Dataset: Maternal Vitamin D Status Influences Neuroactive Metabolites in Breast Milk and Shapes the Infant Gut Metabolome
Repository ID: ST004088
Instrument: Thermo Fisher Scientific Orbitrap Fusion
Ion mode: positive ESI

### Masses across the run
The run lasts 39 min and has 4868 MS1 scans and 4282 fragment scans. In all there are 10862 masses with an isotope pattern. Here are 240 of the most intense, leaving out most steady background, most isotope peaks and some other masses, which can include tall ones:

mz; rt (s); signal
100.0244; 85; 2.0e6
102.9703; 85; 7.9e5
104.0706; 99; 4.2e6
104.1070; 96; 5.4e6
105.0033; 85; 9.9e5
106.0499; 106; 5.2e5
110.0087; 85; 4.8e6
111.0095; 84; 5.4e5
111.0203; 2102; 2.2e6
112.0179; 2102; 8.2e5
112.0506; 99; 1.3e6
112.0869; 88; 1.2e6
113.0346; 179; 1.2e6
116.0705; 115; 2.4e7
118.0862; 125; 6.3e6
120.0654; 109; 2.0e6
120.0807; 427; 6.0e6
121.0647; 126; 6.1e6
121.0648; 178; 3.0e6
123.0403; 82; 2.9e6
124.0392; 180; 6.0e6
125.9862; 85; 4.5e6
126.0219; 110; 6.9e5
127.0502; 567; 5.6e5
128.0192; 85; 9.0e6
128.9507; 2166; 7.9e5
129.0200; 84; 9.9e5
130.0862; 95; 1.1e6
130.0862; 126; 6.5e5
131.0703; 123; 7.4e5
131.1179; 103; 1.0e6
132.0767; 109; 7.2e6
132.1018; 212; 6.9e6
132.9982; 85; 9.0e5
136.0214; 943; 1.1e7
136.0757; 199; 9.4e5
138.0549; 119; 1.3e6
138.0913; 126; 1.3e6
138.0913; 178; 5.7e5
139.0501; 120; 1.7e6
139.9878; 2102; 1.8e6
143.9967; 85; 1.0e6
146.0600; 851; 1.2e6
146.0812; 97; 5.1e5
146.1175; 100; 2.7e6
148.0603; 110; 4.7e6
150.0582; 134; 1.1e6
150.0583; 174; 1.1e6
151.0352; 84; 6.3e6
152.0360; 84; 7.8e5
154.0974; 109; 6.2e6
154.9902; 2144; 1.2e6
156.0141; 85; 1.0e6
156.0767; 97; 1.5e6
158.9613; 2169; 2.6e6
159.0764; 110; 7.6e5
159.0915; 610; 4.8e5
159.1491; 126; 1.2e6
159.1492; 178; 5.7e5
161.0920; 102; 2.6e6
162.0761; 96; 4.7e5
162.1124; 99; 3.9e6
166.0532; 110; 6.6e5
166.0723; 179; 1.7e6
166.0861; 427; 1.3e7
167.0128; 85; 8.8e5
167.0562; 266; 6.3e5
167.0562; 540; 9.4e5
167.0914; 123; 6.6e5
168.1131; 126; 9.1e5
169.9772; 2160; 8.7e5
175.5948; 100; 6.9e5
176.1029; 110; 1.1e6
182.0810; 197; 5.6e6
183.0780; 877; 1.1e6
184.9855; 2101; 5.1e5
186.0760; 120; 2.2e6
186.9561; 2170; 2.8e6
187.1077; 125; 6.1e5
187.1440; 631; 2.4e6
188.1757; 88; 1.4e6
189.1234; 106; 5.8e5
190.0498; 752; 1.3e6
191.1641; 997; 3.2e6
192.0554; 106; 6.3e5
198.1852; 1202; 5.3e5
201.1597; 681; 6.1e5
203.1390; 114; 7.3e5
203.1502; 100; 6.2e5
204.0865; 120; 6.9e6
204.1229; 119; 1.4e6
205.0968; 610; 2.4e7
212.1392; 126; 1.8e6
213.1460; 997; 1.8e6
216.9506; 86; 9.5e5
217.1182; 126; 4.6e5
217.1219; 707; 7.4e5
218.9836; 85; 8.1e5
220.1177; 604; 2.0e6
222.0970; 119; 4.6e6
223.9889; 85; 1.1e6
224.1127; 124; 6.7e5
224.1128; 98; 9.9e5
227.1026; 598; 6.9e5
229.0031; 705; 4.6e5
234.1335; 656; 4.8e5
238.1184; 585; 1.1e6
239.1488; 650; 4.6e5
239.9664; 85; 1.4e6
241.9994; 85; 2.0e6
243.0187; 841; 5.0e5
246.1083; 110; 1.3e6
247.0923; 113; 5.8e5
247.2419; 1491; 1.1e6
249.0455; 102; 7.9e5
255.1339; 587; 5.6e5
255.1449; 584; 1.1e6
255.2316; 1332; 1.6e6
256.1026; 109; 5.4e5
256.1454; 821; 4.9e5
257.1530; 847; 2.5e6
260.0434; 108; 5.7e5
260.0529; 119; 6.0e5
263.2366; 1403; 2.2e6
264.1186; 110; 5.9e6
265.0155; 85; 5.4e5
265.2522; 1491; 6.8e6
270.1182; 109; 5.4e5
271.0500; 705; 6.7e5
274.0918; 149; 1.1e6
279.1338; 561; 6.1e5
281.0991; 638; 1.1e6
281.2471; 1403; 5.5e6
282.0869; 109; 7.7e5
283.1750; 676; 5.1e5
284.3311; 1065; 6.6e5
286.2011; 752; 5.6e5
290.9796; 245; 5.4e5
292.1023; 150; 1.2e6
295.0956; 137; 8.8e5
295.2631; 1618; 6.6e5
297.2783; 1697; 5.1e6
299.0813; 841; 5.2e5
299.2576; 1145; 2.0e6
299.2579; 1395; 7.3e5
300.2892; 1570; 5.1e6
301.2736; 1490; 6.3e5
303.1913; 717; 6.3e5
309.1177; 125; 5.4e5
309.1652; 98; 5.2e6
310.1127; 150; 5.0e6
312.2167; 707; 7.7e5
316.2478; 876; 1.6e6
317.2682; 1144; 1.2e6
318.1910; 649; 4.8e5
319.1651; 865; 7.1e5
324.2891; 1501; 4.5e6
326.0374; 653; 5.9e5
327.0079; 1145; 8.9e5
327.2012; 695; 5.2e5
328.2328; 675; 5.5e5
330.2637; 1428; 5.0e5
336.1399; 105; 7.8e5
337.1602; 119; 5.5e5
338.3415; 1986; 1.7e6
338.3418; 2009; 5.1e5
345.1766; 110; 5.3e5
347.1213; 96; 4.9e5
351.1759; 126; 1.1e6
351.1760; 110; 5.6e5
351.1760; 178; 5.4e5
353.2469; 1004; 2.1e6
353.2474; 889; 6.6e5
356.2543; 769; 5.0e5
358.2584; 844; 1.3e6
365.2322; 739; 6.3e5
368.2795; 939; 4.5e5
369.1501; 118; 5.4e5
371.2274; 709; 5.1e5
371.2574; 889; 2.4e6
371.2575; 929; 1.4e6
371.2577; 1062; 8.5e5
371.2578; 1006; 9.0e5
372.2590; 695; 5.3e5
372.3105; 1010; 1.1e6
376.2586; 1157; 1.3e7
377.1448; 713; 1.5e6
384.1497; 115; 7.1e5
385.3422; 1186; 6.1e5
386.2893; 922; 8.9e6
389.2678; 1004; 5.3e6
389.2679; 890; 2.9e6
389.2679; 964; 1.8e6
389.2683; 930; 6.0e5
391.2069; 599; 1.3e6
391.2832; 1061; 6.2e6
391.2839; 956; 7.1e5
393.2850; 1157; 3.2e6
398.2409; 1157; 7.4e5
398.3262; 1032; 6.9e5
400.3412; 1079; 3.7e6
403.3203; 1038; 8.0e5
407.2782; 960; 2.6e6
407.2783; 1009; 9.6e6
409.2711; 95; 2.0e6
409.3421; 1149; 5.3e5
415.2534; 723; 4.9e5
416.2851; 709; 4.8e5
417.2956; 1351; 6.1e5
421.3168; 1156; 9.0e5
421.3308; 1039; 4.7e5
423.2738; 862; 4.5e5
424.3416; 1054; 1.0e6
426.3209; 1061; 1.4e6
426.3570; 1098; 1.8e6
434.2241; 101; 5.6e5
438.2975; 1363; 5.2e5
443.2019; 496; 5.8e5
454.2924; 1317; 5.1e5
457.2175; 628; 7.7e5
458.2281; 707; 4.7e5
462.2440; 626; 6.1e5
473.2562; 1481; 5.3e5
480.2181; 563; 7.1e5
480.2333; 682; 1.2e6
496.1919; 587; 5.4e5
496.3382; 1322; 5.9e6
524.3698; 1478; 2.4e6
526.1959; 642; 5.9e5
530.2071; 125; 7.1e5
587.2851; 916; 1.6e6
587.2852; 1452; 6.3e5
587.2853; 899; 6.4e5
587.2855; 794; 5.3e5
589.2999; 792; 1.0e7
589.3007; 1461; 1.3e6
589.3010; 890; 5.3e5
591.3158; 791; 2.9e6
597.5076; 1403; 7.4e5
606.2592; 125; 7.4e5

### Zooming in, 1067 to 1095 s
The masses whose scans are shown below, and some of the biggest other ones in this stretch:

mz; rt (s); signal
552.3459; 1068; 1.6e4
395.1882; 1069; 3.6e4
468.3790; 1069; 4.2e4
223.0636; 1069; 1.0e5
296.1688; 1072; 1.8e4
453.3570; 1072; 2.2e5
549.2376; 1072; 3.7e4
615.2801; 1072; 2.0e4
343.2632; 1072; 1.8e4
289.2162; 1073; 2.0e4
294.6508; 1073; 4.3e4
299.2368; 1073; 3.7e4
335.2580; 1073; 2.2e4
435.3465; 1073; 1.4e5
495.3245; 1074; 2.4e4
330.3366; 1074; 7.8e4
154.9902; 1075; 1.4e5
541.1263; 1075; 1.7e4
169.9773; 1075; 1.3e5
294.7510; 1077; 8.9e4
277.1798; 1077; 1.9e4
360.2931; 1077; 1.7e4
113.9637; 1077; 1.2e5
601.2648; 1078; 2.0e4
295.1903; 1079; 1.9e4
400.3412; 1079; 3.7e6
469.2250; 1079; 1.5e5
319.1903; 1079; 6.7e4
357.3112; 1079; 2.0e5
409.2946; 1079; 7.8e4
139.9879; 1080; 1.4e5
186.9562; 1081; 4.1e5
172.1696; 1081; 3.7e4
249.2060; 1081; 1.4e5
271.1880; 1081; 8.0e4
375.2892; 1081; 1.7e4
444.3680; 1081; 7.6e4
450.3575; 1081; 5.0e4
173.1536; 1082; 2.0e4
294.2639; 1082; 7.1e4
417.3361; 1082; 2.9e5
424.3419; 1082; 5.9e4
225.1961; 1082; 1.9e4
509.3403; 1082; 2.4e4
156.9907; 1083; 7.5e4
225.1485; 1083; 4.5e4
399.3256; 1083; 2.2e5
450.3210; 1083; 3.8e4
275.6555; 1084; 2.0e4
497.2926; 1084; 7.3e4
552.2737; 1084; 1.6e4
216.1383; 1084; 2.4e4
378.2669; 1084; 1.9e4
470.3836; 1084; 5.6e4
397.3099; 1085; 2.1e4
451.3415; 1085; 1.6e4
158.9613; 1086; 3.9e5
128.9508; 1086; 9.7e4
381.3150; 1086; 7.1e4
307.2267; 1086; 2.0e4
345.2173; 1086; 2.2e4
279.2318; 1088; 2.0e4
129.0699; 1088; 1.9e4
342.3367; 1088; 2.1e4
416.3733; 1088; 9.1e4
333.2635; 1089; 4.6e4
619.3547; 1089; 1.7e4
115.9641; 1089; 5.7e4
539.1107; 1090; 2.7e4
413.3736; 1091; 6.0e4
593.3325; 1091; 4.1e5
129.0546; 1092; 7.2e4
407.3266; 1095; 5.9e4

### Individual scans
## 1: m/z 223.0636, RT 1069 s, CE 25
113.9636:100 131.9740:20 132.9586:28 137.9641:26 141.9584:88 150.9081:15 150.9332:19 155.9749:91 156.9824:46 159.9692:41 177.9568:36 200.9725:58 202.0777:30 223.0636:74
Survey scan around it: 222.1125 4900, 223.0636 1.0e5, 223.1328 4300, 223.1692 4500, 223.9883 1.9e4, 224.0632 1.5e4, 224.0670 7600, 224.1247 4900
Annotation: Reads as inorganic or metal-containing ion. This scan alone may not settle the call. Confidence 0.78.

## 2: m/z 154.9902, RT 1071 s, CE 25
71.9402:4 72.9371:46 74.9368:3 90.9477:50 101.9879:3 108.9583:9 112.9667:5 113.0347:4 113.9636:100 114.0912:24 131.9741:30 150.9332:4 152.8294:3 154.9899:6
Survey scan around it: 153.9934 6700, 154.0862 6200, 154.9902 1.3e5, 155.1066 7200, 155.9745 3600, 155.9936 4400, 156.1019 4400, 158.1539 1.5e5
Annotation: Reads as inorganic or metal-containing ion. Confidence 0.80.

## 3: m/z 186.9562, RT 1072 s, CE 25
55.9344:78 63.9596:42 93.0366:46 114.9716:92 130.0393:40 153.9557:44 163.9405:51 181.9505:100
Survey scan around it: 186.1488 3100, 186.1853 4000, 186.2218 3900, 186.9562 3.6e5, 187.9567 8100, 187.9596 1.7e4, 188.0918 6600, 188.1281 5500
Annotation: Reads as inorganic or metal-containing ion. Confidence 0.65.

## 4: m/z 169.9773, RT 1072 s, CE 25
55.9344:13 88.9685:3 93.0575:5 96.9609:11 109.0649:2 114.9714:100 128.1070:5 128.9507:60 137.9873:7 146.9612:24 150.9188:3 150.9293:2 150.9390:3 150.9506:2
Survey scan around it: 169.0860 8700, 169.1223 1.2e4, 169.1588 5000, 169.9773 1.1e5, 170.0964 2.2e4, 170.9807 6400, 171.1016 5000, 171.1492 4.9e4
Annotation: Reads as inorganic or metal-containing ion. Confidence 0.80.

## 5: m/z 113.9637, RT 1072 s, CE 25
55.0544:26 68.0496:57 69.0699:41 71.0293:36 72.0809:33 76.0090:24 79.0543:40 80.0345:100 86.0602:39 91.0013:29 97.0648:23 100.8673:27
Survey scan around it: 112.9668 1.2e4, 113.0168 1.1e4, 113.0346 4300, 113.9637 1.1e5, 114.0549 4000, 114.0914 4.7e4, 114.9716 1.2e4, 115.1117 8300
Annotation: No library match. Formula: undetermined.

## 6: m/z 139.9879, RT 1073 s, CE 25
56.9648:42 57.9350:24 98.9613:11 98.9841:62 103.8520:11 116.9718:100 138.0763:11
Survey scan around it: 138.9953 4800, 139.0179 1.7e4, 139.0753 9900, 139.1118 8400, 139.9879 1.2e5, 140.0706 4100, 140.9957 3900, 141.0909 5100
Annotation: Reads as inorganic or metal-containing ion. Confidence 0.80.

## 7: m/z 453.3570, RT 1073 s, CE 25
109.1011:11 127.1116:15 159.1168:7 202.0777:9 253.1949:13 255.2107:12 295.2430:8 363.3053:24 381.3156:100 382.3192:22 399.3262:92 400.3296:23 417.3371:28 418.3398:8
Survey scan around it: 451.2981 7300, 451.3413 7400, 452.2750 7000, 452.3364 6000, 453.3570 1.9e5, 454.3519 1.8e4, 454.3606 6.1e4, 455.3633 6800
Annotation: Tentatively 5beta-cholestane-3alpha,7alpha,12alpha,24,26-pentol, CC(CO)C(O)CCC(C)C1CCC2C3C(O)CC4CC(O)CCC4(C)C3CC(O)C12C or a related isomer (C27H48O5, [M+H]+). Confidence 0.66. Likely class: Steroids and steroid derivatives.
Peak assignments:
417.3371 = C27H45O3+ (loss of 2 H2O)
399.3262 = C27H43O2+ (loss of 3 H2O)
381.3156 = C27H41O+
363.3053 = C27H39+
159.1168 = C12H15+
127.1116 = C8H15O+
109.1011 = C8H13+

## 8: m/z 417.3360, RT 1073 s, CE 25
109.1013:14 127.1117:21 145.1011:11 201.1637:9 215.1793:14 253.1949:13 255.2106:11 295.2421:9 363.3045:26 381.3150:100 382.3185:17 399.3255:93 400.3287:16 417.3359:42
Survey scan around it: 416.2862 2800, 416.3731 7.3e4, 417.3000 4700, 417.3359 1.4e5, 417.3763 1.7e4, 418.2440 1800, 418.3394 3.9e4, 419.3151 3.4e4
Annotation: Composition C27H45O3+; not identified further. Confidence 1.00.
Peak assignments:
417.3359 = C27H45O3+ (precursor)
399.3255 = C27H43O2+ (loss of H2O)
381.3150 = C27H41O+ (loss of 2 H2O)
363.3045 = C27H39+ (loss of 3 H2O)
255.2106 = C19H27+ (loss of C8H18O3)
215.1793 = C16H23+
201.1637 = C15H21+
145.1011 = C11H13+
127.1117 = C8H15O+
109.1013 = C8H13+

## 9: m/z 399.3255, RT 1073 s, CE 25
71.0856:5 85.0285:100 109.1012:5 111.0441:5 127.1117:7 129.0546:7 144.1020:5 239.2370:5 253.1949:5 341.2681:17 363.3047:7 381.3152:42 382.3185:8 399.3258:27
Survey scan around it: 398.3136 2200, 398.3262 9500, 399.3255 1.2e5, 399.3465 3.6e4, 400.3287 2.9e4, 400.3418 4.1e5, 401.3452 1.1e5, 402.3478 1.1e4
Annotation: Elutes with scan 8, which has this ion among its fragments, so it may be a piece broken off in the ion source. From this scan alone: Best ion formula, uncertain: C27H43O2+. Confidence 0.54.
Peak assignments:
399.3258 = C27H43O2+ (precursor)
381.3152 = C27H41O+ (loss of H2O)
363.3047 = C27H39+ (loss of 2 H2O)
253.1949 = C19H25+ (loss of C8H18O2)
239.2370 = C16H31O+ (loss of C11H12O)
127.1117 = C8H15O+
111.0441 = C6H7O2+
109.1012 = C8H13+
85.0285 = C4H5O2+
71.0856 = C5H11+

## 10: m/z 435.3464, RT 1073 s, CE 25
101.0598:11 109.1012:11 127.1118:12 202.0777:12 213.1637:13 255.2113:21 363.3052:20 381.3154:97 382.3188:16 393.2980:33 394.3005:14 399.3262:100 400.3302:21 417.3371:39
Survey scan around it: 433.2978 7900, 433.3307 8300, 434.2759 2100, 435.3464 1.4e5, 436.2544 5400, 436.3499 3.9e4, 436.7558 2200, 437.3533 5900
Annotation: Elutes with scan 7, and the two masses fit one molecule, C27H48O5, as [M+H]+ there and [M+H-H2O]+ here. So this ion is probably C27H47O4+.
Peak assignments:
417.3371 = C27H45O3+ (loss of H2O)
399.3262 = C27H43O2+ (loss of 2 H2O)
381.3154 = C27H41O+ (loss of 3 H2O)
363.3052 = C27H39+
213.1637 = C16H21+
127.1118 = C8H15O+
109.1012 = C8H13+
101.0598 = C5H9O2+

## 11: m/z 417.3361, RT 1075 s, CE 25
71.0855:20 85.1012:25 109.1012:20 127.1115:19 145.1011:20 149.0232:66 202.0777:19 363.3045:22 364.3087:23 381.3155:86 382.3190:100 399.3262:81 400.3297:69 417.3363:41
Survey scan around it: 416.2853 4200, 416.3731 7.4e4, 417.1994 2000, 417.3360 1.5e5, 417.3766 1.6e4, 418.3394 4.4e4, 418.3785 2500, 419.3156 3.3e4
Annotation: Composition C27H45O3+; not identified further. Confidence 1.00.
Peak assignments:
417.3363 = C27H45O3+ (precursor)
399.3262 = C27H43O2+ (loss of H2O)
381.3155 = C27H41O+ (loss of 2 H2O)
363.3045 = C27H39+ (loss of 3 H2O)
149.0232 = C8H5O3+
145.1011 = C11H13+
127.1115 = C8H15O+
109.1012 = C8H13+
85.1012 = C6H13+
71.0855 = C5H11+

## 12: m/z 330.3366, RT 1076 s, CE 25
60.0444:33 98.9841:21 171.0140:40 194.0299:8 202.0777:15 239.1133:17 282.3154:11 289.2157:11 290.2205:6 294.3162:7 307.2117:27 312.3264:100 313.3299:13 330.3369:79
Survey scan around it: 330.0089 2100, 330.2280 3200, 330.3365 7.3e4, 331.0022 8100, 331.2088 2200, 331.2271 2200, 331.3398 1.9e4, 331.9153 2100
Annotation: Best ion formula, uncertain: C20H44NO2+. Confidence 0.83.
Peak assignments:
330.3369 = C20H44NO2+ (precursor)
312.3264 = C20H42NO+ (loss of H2O)
294.3162 = C20H40N+ (loss of 2 H2O)
282.3154 = C19H40N+ (loss of CH4O2)
60.0444 = C2H6NO+

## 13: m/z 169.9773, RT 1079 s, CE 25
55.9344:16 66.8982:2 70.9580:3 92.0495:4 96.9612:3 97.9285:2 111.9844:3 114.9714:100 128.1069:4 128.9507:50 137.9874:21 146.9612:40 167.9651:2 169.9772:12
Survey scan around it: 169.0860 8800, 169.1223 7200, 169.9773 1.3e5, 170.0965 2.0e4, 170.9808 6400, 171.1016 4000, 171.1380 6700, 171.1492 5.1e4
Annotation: Reads as inorganic or metal-containing ion. Confidence 0.80.

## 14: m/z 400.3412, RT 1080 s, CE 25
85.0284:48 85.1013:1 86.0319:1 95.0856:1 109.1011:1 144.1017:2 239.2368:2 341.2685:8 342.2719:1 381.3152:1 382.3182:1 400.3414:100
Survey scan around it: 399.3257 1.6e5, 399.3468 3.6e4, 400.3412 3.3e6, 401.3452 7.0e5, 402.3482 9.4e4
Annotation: acylcarnitine; CAR 16:0; C23H45NO4; [M+H]+.
Peak assignments:
400.3414 = C23H46NO4+ (precursor)
341.2685 = C20H37O4+ (loss of C3H9N)
239.2368 = C16H31O+ (loss of C7H15NO3)
144.1017 = C7H14NO2+
85.0284 = C4H5O2+

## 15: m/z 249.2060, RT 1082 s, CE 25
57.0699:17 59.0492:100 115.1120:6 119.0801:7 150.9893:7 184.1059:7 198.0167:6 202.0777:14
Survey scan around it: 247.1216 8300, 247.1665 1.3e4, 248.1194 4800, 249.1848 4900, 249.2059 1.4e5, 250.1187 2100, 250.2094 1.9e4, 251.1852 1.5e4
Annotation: Ion C13H29O4+, likely [M+H]+ of C13H28O4; structure open. Confidence 0.96. Likely class: Organooxygen compounds.
Peak assignments:
115.1120 = C7H15O+ (loss of C6H14O3)
59.0492 = C3H7O+ (loss of C10H22O3)
57.0699 = C4H9+ (loss of C9H20O4)
Chance of each structure for C13H28O4 [M+H]+:
0.11 Tri(propylene glycol) butyl ether, CCCCOCC(C)OCC(C)OCC(C)O
0.04 2-[2-(2-butoxypropoxy)propoxy]propan-1-ol, CCCCOC(C)COC(C)COC(C)CO
0.03 3-[3-(3-butoxypropoxy)propoxy]propan-1-ol, CCCCOCCCOCCCOCCCO
0.82 other

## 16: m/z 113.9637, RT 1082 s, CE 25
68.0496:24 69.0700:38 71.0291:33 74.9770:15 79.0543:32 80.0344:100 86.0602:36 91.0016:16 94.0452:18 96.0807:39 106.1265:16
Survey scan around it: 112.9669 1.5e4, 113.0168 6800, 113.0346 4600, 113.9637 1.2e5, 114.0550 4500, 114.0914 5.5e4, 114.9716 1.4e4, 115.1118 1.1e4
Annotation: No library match. Formula: undetermined.

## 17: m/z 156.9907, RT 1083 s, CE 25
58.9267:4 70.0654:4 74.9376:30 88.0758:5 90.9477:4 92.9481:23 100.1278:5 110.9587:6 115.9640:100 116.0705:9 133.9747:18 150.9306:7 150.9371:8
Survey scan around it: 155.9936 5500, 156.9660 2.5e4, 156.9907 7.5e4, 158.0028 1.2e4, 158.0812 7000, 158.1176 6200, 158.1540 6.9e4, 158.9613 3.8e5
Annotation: Reads as inorganic or metal-containing ion. Confidence 0.80.

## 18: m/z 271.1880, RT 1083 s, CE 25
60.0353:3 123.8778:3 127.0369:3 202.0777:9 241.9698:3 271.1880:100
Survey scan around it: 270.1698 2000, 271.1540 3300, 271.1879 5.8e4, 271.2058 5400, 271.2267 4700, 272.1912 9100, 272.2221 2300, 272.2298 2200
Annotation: Comes out with scan 15, and the two masses fit one molecule, C13H28O4, as [M+H]+ there and [M+Na]+ here. That would make the ion C13H28NaO4+.

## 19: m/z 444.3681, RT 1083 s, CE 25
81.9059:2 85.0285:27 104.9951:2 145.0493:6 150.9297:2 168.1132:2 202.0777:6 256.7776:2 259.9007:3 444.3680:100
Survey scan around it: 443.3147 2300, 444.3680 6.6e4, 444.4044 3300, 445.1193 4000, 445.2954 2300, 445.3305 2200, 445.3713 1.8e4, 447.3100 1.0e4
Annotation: Best ion formula, uncertain: C25H50NO5+. Confidence 0.56.
Peak assignments:
444.3680 = C25H50NO5+ (precursor)
145.0493 = C6H9O4+
85.0285 = C4H5O2+

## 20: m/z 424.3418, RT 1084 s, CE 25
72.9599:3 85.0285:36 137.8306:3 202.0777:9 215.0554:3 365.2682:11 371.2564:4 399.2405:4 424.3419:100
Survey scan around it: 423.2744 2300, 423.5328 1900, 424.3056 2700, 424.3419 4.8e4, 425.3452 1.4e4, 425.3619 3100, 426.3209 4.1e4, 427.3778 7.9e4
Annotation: Best ion formula, uncertain: C25H46NO4+. Confidence 0.72.
Peak assignments:
424.3419 = C25H46NO4+ (precursor)
365.2682 = C22H37O4+ (loss of C3H9N)
85.0285 = C4H5O2+

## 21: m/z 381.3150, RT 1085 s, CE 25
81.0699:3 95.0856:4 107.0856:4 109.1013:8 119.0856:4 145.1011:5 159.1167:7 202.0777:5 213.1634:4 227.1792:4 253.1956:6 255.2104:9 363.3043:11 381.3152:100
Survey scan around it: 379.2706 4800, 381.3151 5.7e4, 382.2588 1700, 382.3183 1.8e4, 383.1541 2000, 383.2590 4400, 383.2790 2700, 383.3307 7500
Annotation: Comes out with scan 8, which has this ion among its fragments, so it may be a piece formed before the scan. Without that clue: Composition C27H41O+; not identified further. Confidence 0.98. Likely class: Steroids and steroid derivatives.
Peak assignments:
381.3152 = C27H41O+ (precursor)
363.3043 = C27H39+ (loss of H2O)
255.2104 = C19H27+ (loss of C8H14O)
253.1956 = C19H25+ (loss of C8H16O)
227.1792 = C17H23+ (loss of C10H18O)
213.1634 = C16H21+ (loss of C11H20O)
159.1167 = C12H15+
145.1011 = C11H13+
119.0856 = C9H11+
109.1013 = C8H13+
107.0856 = C8H11+
95.0856 = C7H11+
81.0699 = C6H9+

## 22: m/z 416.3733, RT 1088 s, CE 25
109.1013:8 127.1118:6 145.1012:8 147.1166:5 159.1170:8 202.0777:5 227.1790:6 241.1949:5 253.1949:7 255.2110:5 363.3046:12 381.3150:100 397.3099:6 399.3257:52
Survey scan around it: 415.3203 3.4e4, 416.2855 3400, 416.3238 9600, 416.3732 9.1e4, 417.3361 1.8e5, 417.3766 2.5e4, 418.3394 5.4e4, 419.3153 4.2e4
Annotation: Best ion formula, uncertain: C24H50NO4+. This scan alone may not settle the call. Some main peaks are unassigned, so the spectrum may be mixed.

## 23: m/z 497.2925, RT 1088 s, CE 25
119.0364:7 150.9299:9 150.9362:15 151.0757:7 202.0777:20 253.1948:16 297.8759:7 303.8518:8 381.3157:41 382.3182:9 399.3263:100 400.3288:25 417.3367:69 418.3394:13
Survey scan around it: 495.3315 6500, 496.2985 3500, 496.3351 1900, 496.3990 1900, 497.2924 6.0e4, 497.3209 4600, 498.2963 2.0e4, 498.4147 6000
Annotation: Composition C27H45O6S+; not identified further. Confidence 0.97.
Peak assignments:
417.3367 = C27H45O3+ (loss of SO3)
399.3263 = C27H43O2+ (loss of H2O4S)
253.1948 = C19H25+
151.0757 = C9H11O2+

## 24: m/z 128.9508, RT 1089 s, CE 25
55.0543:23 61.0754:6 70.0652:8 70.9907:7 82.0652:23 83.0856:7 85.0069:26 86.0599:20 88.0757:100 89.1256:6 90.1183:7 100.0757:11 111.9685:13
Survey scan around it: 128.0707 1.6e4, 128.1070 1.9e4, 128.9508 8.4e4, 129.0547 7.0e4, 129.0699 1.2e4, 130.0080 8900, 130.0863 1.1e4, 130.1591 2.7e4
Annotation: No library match. Formula: undetermined. The spectrum may be mixed.

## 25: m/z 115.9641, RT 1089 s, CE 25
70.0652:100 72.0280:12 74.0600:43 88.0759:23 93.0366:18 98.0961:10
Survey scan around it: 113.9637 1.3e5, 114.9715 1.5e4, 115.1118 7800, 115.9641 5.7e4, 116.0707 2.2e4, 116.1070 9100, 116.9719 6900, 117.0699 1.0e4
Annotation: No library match. Formula: undetermined.

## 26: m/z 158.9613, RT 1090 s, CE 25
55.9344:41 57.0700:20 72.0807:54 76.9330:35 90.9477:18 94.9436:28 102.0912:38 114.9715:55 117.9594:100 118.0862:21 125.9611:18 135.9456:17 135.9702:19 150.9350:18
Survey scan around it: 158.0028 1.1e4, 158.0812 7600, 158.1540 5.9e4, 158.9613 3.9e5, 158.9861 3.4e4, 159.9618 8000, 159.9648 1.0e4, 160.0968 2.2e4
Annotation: Reads as salt cluster ion. Confidence 0.80.

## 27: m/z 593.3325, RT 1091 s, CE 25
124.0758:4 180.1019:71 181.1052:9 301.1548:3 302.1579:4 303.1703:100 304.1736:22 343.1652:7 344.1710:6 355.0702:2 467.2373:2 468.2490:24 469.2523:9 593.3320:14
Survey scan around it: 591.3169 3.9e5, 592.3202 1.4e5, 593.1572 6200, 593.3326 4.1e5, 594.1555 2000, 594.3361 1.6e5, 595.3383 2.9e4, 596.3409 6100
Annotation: Ion C33H45N4O6+, likely [M+H]+ of C33H44N4O6; structure open. Confidence 0.99. Likely class: Tetrapyrroles and derivatives.
Peak assignments:
593.3320 = C33H45N4O6+ (precursor)
468.2490 = C26H34N3O5+ (loss of C7H11NO)
343.1652 = C19H23N2O4+
303.1703 = C17H23N2O3+
180.1019 = C10H14NO2+
Chance of each structure for C33H44N4O6 [M+H]+:
0.47 Urobilinogen, CCC1=C(C)C(Cc2[nH]c(Cc3[nH]c(CC4NC(=O)C(C)=C4CC)c(C)c3CCC(=O)O)c(CCC(=O)O)c2C)NC1=O
0.14 CCC1=C(C)C(Cc2[nH]c(Cc3[nH]c(CC4NC(=O)C(CC)=C4C)c(C)c3CCC(=O)O)c(CCC(=O)O)c2C)NC1=O
0.39 other

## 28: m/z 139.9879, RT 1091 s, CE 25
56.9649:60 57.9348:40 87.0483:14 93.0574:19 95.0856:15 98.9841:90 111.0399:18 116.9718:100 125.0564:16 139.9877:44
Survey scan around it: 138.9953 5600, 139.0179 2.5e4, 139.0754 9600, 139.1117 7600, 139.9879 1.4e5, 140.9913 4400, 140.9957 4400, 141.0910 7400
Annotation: Reads as inorganic or metal-containing ion. Confidence 0.80.

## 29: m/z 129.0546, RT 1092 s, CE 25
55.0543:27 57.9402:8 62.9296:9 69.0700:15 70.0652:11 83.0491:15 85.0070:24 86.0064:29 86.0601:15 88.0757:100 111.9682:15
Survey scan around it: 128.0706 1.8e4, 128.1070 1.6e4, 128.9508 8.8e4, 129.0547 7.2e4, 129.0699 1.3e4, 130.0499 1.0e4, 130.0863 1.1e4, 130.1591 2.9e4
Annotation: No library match. Formula: undetermined. Small ions: 83.0491 C5H7O+, 69.0700 C5H9+, 55.0543 C4H7+. The spectrum may be mixed.

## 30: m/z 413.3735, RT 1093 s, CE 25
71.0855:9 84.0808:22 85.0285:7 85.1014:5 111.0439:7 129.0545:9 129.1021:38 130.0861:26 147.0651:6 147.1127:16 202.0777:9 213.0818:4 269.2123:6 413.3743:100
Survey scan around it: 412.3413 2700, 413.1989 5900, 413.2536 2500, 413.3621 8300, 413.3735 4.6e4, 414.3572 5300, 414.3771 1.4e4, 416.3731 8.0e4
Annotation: Ion C24H49N2O3+, likely [M+H]+ of C24H48N2O3; structure open. Confidence 0.97. Likely class: Carboxylic acids and derivatives.
Peak assignments:
413.3743 = C24H49N2O3+ (precursor)
147.1127 = C6H15N2O2+
130.0861 = C6H12NO2+
129.1021 = C6H13N2O+
129.0545 = C6H9O3+
111.0439 = C6H7O2+
85.1014 = C6H13+
85.0285 = C4H5O2+
84.0808 = C5H10N+
71.0855 = C5H11+
Chance of each structure for C24H48N2O3 [M+H]+:
0.43 2-amino-6-(octadecanoylamino)hexanoic acid, CCCCCCCCCCCCCCCCCC(=O)NCCCCC(N)C(=O)O
0.03 Lys-C18:0, CCCCCCCCCCCCCCCCCC(=O)NC(CCCCN)C(=O)O
0.54 other

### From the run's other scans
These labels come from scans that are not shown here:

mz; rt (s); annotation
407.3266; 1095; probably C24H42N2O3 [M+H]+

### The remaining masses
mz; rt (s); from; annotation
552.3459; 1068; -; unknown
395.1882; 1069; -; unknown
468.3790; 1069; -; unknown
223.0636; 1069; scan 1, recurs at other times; probably an inorganic or metal-containing ion (perhaps background, or a peak's tail)
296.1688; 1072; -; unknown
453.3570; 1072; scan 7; tentatively 5beta-cholestane-3alpha,7alpha,12alpha,24,26-pentol or an isomer, C27H48O5 [M+H]+
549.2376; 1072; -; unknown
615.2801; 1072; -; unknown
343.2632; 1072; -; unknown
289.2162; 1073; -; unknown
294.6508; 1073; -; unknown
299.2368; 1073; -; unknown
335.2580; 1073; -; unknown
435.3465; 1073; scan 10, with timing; probably [M+H-H2O]+ of the molecule that gives 453.3570 (C27H48O5)
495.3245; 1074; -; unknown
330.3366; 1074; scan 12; tentatively C20H44NO2+
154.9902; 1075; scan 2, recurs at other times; probably an inorganic or metal-containing ion (perhaps background, or a peak's tail)
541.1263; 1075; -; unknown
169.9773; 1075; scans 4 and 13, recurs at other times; probably an inorganic or metal-containing ion (perhaps background, or a peak's tail)
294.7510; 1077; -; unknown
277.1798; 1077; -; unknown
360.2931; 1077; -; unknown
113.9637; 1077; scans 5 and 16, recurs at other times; unknown (perhaps background, or a peak's tail)
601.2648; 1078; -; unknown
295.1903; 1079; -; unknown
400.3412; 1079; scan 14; CAR 16:0, C23H45NO4 [M+H]+
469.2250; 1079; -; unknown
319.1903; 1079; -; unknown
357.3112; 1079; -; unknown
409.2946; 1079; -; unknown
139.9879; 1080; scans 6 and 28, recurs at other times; probably an inorganic or metal-containing ion (perhaps background, or a peak's tail)
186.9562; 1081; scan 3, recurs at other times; probably an inorganic or metal-containing ion (perhaps background, or a peak's tail)
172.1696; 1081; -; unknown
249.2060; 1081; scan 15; probably C13H28O4 [M+H]+
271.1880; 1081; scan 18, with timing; probably [M+Na]+ of the molecule that gives 249.2060 (C13H28O4)
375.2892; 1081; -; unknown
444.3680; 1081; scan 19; tentatively C25H50NO5+
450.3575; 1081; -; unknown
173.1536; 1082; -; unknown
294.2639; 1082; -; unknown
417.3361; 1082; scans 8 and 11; C27H45O3+
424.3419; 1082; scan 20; tentatively C25H46NO4+
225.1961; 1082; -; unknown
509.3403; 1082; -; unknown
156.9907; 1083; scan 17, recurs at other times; probably an inorganic or metal-containing ion (perhaps background, or a peak's tail)
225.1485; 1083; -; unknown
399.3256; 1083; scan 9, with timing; C27H43O2+, probably an in-source fragment of the molecule that gives 417.3361 (C27H45O3+)
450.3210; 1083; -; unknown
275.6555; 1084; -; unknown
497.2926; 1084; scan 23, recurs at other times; C27H45O6S+ (perhaps background, or a peak's tail)
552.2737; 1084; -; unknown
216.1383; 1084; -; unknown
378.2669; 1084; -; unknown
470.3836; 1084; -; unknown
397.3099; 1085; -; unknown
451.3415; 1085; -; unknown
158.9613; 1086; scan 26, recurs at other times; probably a salt cluster ion (perhaps background, or a peak's tail)
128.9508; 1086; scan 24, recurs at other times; unknown (perhaps background, or a peak's tail)
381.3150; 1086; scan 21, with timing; C27H41O+, probably an in-source fragment of the molecule that gives 417.3361 (C27H45O3+)
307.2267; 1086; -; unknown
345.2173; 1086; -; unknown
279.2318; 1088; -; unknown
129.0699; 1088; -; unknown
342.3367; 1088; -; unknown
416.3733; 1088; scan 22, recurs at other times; tentatively C24H50NO4+ (the spectrum may be mixed) (perhaps background, or a peak's tail)
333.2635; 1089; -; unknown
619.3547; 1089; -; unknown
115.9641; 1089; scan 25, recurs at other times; unknown (perhaps background, or a peak's tail)
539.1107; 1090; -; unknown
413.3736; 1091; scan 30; probably C24H48N2O3 [M+H]+
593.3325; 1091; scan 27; probably C33H44N4O6 [M+H]+
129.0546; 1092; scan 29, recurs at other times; unknown (perhaps background, or a peak's tail)

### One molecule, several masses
- At 1072 s, 2 masses probably come from one molecule, tentatively 5beta-cholestane-3alpha,7alpha,12alpha,24,26-pentol or an isomer (C27H48O5): 453.3570 [M+H]+ and 435.3465 [M+H-H2O]+.
- At 1081 s, 2 masses probably come from one molecule, C13H28O4: 249.2060 [M+H]+ and 271.1880 [M+Na]+.